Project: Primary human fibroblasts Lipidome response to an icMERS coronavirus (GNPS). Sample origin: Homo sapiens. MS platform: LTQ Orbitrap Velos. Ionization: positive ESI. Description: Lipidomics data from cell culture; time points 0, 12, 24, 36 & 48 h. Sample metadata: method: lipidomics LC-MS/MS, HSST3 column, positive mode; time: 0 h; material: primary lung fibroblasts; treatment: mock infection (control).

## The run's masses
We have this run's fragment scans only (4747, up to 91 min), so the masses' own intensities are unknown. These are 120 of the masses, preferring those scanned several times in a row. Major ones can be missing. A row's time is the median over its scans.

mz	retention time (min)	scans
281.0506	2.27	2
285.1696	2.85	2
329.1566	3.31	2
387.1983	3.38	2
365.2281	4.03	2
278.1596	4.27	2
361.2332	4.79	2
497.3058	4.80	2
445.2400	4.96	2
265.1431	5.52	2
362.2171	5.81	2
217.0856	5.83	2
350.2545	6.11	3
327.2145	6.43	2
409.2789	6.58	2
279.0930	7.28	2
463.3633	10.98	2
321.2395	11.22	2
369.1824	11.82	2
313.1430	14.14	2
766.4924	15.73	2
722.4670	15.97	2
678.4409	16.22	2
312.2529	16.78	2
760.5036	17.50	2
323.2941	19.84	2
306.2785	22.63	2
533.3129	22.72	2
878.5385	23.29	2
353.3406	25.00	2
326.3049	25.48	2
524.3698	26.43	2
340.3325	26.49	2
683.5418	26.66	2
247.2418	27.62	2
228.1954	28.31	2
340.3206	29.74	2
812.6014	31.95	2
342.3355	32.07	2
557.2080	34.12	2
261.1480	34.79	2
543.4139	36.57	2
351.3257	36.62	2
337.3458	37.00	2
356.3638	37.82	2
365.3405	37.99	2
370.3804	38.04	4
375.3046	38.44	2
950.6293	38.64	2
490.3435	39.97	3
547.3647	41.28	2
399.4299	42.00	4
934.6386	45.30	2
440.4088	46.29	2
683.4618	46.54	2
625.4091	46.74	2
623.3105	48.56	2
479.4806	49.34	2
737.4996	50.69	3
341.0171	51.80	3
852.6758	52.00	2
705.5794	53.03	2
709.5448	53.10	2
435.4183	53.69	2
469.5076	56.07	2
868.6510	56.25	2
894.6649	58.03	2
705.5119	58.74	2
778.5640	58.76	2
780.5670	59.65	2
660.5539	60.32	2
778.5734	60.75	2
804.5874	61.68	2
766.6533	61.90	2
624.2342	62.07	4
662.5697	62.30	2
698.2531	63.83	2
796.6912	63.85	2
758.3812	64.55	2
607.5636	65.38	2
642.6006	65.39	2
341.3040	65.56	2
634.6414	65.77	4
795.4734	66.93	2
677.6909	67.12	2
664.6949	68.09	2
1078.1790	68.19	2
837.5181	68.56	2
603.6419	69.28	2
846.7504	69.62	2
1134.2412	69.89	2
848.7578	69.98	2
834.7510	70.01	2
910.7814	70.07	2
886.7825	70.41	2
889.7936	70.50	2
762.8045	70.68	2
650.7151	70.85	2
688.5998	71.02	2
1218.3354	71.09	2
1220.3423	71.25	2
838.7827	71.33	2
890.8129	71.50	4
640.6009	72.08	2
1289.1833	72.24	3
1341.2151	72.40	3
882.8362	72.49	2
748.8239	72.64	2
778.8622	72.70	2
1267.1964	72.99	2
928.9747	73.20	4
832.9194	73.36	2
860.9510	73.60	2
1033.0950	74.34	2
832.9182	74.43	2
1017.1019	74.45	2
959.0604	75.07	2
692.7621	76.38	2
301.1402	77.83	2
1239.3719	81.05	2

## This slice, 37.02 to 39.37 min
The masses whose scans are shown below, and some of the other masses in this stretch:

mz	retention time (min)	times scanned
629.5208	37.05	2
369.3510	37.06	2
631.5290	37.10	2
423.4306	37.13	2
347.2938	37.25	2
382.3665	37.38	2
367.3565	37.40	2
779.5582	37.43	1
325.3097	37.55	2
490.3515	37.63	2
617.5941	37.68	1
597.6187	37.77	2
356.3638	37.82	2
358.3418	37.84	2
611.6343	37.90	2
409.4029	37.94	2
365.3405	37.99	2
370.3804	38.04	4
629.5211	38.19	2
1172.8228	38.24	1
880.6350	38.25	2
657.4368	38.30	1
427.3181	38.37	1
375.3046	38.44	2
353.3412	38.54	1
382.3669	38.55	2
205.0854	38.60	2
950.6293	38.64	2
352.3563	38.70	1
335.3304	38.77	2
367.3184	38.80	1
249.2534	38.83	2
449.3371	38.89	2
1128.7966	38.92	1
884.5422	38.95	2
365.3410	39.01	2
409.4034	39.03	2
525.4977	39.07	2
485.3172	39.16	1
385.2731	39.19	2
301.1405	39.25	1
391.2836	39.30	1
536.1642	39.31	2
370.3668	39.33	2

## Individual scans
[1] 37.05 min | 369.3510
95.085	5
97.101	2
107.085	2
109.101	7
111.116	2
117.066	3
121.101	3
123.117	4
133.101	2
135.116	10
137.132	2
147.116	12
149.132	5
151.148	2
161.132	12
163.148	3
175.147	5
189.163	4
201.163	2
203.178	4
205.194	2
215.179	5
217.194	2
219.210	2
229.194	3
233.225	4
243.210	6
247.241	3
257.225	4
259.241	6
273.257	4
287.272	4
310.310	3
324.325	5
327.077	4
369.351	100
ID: Composition C27H45+; not identified further. Likely class: Steroids and steroid derivatives.
Peak assignments: 369.351 C27H45+ precursor; 287.272 C21H35+ (C6H10 lost); 273.257 C20H33+ (C7H12 lost); 259.241 C19H31+ (C8H14 lost); 257.225 C19H29+ (C8H16 lost); 247.241 C18H31+ (C9H14 lost); 243.210 C18H27+ (C9H18 lost); 233.225 C17H29+ (C10H16 lost); 229.194 C17H25+ (C10H20 lost); 219.210 C16H27+ (C11H18 lost); 217.194 C16H25+ (C11H20 lost); 215.179 C16H23+ (C11H22 lost); 205.194 C15H25+ (C12H20 lost); 203.178 C15H23+ (C12H22 lost); 201.163 C15H21+ (C12H24 lost); 189.163 C14H21+ (C13H24 lost); 175.147 C13H19+ (C14H26 lost); 163.148 C12H19+; 161.132 C12H17+; 151.148 C11H19+; 149.132 C11H17+; 147.116 C11H15+; 137.132 C10H17+; 135.116 C10H15+; 133.101 C10H13+; 123.117 C9H15+; 121.101 C9H13+; 111.116 C8H15+; 109.101 C8H13+; 107.085 C8H11+; 97.101 C7H13+; 95.085 C7H11+

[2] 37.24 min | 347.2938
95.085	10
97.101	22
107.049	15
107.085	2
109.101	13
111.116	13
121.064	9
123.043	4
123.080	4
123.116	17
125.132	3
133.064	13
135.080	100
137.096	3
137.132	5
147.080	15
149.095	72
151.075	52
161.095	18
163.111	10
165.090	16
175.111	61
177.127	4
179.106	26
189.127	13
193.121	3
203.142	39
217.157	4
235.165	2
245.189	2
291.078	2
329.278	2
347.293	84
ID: Composition C23H39O2+; not identified further.
Peak assignments: 347.293 C23H39O2+ precursor; 217.157 C15H21O+ (C8H18O lost); 203.142 C14H19O+ (C9H20O lost); 189.127 C13H17O+ (C10H22O lost); 179.106 C11H15O2+ (C12H24 lost); 177.127 C12H17O+ (C11H22O lost); 175.111 C12H15O+ (C11H24O lost); 165.090 C10H13O2+ (C13H26 lost); 163.111 C11H15O+ (C12H24O lost); 161.095 C11H13O+ (C12H26O lost); 151.075 C9H11O2+ (C14H28 lost); 149.095 C10H13O+ (C13H26O lost); 147.080 C10H11O+; 137.132 C10H17+; 135.080 C9H11O+; 133.064 C9H9O+; 123.116 C9H15+; 123.080 C8H11O+; 123.043 C7H7O2+; 121.064 C8H9O+; 111.116 C8H15+; 109.101 C8H13+; 107.049 C7H7O+; 97.101 C7H13+; 95.085 C7H11+

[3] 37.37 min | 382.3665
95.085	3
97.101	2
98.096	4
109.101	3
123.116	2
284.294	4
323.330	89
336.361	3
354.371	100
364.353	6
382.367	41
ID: C24H48NO2+; most likely C24H47NO2 as [M+H]+. No structure assigned.
Peak assignments: 382.367 C24H48NO2+ precursor; 354.371 C23H48NO+ (CO lost); 323.330 C22H43O+ (C2H5NO lost); 98.096 C6H12N+

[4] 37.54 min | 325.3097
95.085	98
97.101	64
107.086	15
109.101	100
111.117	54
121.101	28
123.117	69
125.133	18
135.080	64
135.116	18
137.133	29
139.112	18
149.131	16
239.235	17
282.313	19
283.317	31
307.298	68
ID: Tentative composition C21H41O2+.
Peak assignments: 307.298 C21H39O+ (H2O lost); 239.235 C16H31O+ (C5H10O lost); 149.131 C11H17+; 139.112 C9H15O+ (C12H26O lost); 137.133 C10H17+ (C11H24O2 lost); 135.116 C10H15+; 125.133 C9H17+; 123.117 C9H15+; 121.101 C9H13+; 111.117 C8H15+; 109.101 C8H13+; 107.086 C8H11+; 97.101 C7H13+; 95.085 C7H11+

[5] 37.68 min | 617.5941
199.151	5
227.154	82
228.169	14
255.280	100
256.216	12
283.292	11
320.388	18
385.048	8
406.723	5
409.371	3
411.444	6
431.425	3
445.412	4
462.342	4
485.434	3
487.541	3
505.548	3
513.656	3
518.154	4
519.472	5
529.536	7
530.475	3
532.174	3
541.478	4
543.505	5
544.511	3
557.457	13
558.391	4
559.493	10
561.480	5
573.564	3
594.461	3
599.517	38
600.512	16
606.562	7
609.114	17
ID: Tentative composition C38H78N2NaO2+. Another ion of the same compound would help confirm this.

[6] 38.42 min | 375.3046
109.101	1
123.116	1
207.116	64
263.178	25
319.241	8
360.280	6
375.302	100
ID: Tentative composition C28H39+.
Peak assignments: 375.302 C28H39+ precursor; 319.241 C24H31+ (C4H8 lost); 263.178 C20H23+ (C8H16 lost); 207.116 C16H15+ (C12H24 lost)

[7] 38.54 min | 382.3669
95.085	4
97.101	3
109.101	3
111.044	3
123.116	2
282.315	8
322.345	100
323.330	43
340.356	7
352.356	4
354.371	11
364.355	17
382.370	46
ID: C24H48NO2+; most likely C24H47NO2 as [M+H]+. No structure assigned.
Peak assignments: 382.370 C24H48NO2+ precursor; 364.355 C24H46NO+ (H2O lost); 354.371 C23H48NO+ (CO lost); 352.356 C23H46NO+ (CH2O lost); 340.356 C22H46NO+ (C2H2O lost); 323.330 C22H43O+ (C2H5NO lost); 322.345 C22H44N+ (C2H4O2 lost); 282.315 C19H40N+ (C5H8O2 lost)

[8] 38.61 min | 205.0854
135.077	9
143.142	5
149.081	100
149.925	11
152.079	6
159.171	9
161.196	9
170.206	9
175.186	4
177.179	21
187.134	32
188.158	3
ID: Composition C12H13O3+; not identified further. A better scan would help confirm this. Some main peaks are unassigned, so the spectrum may be mixed.

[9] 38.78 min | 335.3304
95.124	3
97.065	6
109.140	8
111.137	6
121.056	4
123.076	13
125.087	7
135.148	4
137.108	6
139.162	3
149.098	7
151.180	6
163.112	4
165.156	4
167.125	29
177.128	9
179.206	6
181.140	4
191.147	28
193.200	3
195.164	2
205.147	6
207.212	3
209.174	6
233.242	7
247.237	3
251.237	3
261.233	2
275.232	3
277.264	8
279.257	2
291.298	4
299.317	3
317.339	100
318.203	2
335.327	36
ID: Composition C23H43O+; not identified further. A better scan would help confirm this. Some main peaks are unassigned, so the spectrum may be mixed.

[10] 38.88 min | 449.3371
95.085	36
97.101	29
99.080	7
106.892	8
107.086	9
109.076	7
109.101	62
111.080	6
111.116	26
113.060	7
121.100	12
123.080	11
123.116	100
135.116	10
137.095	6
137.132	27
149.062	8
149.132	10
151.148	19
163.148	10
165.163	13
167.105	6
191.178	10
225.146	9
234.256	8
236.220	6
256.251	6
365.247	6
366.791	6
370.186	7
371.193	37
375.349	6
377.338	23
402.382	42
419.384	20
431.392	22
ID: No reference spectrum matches. Formula: undetermined. By mass alone: 165.163 C12H21+, 163.148 C12H19+, 151.148 C11H19+, 149.132 C11H17+, 137.132 C10H17+, 135.116 C10H15+, 123.116 C9H15+, 121.100 C9H13+, 111.116 C8H15+, 109.101 C8H13+, 109.076 C6H9N2+, 107.086 C8H11+, 97.101 C7H13+, 95.085 C7H11+.

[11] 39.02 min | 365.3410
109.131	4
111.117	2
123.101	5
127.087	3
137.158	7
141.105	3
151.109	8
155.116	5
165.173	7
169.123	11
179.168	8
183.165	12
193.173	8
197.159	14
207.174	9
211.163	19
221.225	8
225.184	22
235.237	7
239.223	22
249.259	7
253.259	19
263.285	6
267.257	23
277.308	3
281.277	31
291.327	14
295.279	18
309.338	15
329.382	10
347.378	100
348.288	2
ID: Composition C24H45O2+; not identified further. A better scan would help confirm this. Some main peaks are unassigned, so the spectrum may be mixed.

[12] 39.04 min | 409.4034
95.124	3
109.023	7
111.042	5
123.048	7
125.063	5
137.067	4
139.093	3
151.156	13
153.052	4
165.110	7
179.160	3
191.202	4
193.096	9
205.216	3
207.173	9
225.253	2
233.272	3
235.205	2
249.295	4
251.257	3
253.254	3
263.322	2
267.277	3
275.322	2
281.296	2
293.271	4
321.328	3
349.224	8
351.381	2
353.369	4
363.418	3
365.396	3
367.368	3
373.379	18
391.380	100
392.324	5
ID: Composition C27H53O2+; not identified further. A better scan would help confirm this. Some main peaks are unassigned, so the spectrum may be mixed.

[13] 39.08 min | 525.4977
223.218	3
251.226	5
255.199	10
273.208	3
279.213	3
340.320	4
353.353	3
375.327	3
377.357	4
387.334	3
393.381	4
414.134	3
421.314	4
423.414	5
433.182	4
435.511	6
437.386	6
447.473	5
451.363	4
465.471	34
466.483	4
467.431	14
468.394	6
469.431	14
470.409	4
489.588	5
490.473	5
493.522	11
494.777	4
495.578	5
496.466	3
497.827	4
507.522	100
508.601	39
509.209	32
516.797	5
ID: Tentative composition C32H65N2O3+. A better scan would help confirm this.

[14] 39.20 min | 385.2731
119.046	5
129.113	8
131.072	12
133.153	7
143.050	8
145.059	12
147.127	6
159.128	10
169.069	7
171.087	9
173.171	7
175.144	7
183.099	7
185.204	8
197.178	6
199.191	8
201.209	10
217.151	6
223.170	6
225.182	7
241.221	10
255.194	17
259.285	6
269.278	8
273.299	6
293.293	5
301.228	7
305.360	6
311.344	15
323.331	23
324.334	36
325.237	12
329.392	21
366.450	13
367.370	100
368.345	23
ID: Tentative composition C25H37O3+. Some main peaks are unassigned, so the spectrum may be mixed.

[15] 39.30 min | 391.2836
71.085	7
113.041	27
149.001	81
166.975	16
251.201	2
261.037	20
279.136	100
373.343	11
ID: Tentative composition C24H39O4+. A better scan would help confirm this. Some main peaks are unassigned, so the spectrum may be mixed.

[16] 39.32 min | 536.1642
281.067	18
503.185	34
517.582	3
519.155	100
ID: Reads as siloxane background ion. A better scan would help confirm this.

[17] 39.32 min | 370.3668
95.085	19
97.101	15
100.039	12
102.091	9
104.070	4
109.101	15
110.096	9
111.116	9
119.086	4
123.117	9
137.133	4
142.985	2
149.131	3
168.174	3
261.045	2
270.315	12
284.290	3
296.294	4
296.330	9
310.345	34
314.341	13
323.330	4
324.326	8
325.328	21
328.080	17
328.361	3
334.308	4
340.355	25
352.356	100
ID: Tentative composition C23H48NO2+. A better scan would help confirm this.
Peak assignments: 352.356 C23H46NO+ (H2O lost); 340.355 C22H46NO+ (CH2O lost); 324.326 C21H42NO+ (C2H6O lost); 314.341 C20H44NO+ (C3H4O lost); 310.345 C21H44N+ (C2H4O2 lost); 296.330 C20H42N+ (C3H6O2 lost); 270.315 C18H40N+ (C5H8O2 lost); 137.133 C10H17+; 123.117 C9H15+; 111.116 C8H15+; 110.096 C7H12N+; 109.101 C8H13+; 102.091 C5H12NO+; 97.101 C7H13+; 95.085 C7H11+

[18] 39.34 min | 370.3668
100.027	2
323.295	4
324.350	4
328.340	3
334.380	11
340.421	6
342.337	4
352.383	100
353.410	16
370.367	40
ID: Composition C23H48NO2+; not identified further. A better scan would help confirm this. Some main peaks are unassigned, so the spectrum may be mixed.

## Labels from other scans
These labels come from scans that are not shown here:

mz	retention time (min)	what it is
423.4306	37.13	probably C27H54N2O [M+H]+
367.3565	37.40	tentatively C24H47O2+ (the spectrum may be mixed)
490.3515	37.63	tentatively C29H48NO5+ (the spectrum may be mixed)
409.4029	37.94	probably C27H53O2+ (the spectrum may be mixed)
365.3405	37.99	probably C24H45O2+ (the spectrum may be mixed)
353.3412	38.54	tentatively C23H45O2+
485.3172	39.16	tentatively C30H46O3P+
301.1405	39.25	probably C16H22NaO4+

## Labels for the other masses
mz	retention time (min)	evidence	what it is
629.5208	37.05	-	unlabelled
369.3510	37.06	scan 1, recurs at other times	C27H45+ (perhaps background, or a peak's tail)
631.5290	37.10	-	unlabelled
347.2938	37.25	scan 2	C23H39O2+
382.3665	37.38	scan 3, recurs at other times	probably C24H47NO2 [M+H]+ (perhaps background, or a peak's tail)
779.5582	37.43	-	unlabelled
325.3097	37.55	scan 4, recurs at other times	tentatively C21H41O2+ (perhaps background, or a peak's tail)
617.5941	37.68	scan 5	tentatively C38H78N2NaO2+
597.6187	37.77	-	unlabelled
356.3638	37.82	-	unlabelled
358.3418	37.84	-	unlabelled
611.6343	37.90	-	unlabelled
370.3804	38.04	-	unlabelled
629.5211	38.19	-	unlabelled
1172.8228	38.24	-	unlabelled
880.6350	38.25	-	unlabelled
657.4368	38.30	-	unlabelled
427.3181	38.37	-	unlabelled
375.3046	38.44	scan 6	tentatively C28H39+
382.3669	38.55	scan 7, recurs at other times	probably C24H47NO2 [M+H]+ (perhaps background, or a peak's tail)
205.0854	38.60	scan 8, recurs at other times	probably C12H13O3+ (the spectrum may be mixed) (perhaps background, or a peak's tail)
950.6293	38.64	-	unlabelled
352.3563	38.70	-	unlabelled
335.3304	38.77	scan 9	probably C23H43O+ (the spectrum may be mixed)
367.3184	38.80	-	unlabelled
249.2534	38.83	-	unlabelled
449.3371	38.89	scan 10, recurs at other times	unlabelled (perhaps background, or a peak's tail)
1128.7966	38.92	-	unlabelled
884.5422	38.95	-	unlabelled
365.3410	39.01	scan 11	probably C24H45O2+ (the spectrum may be mixed)
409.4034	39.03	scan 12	probably C27H53O2+ (the spectrum may be mixed)
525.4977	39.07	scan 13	tentatively C32H65N2O3+
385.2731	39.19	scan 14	tentatively C25H37O3+ (the spectrum may be mixed)
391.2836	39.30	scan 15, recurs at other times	tentatively C24H39O4+ (the spectrum may be mixed) (perhaps background, or a peak's tail)
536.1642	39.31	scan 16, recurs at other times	probably a siloxane background ion (perhaps background, or a peak's tail)
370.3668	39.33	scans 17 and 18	tentatively C23H48NO2+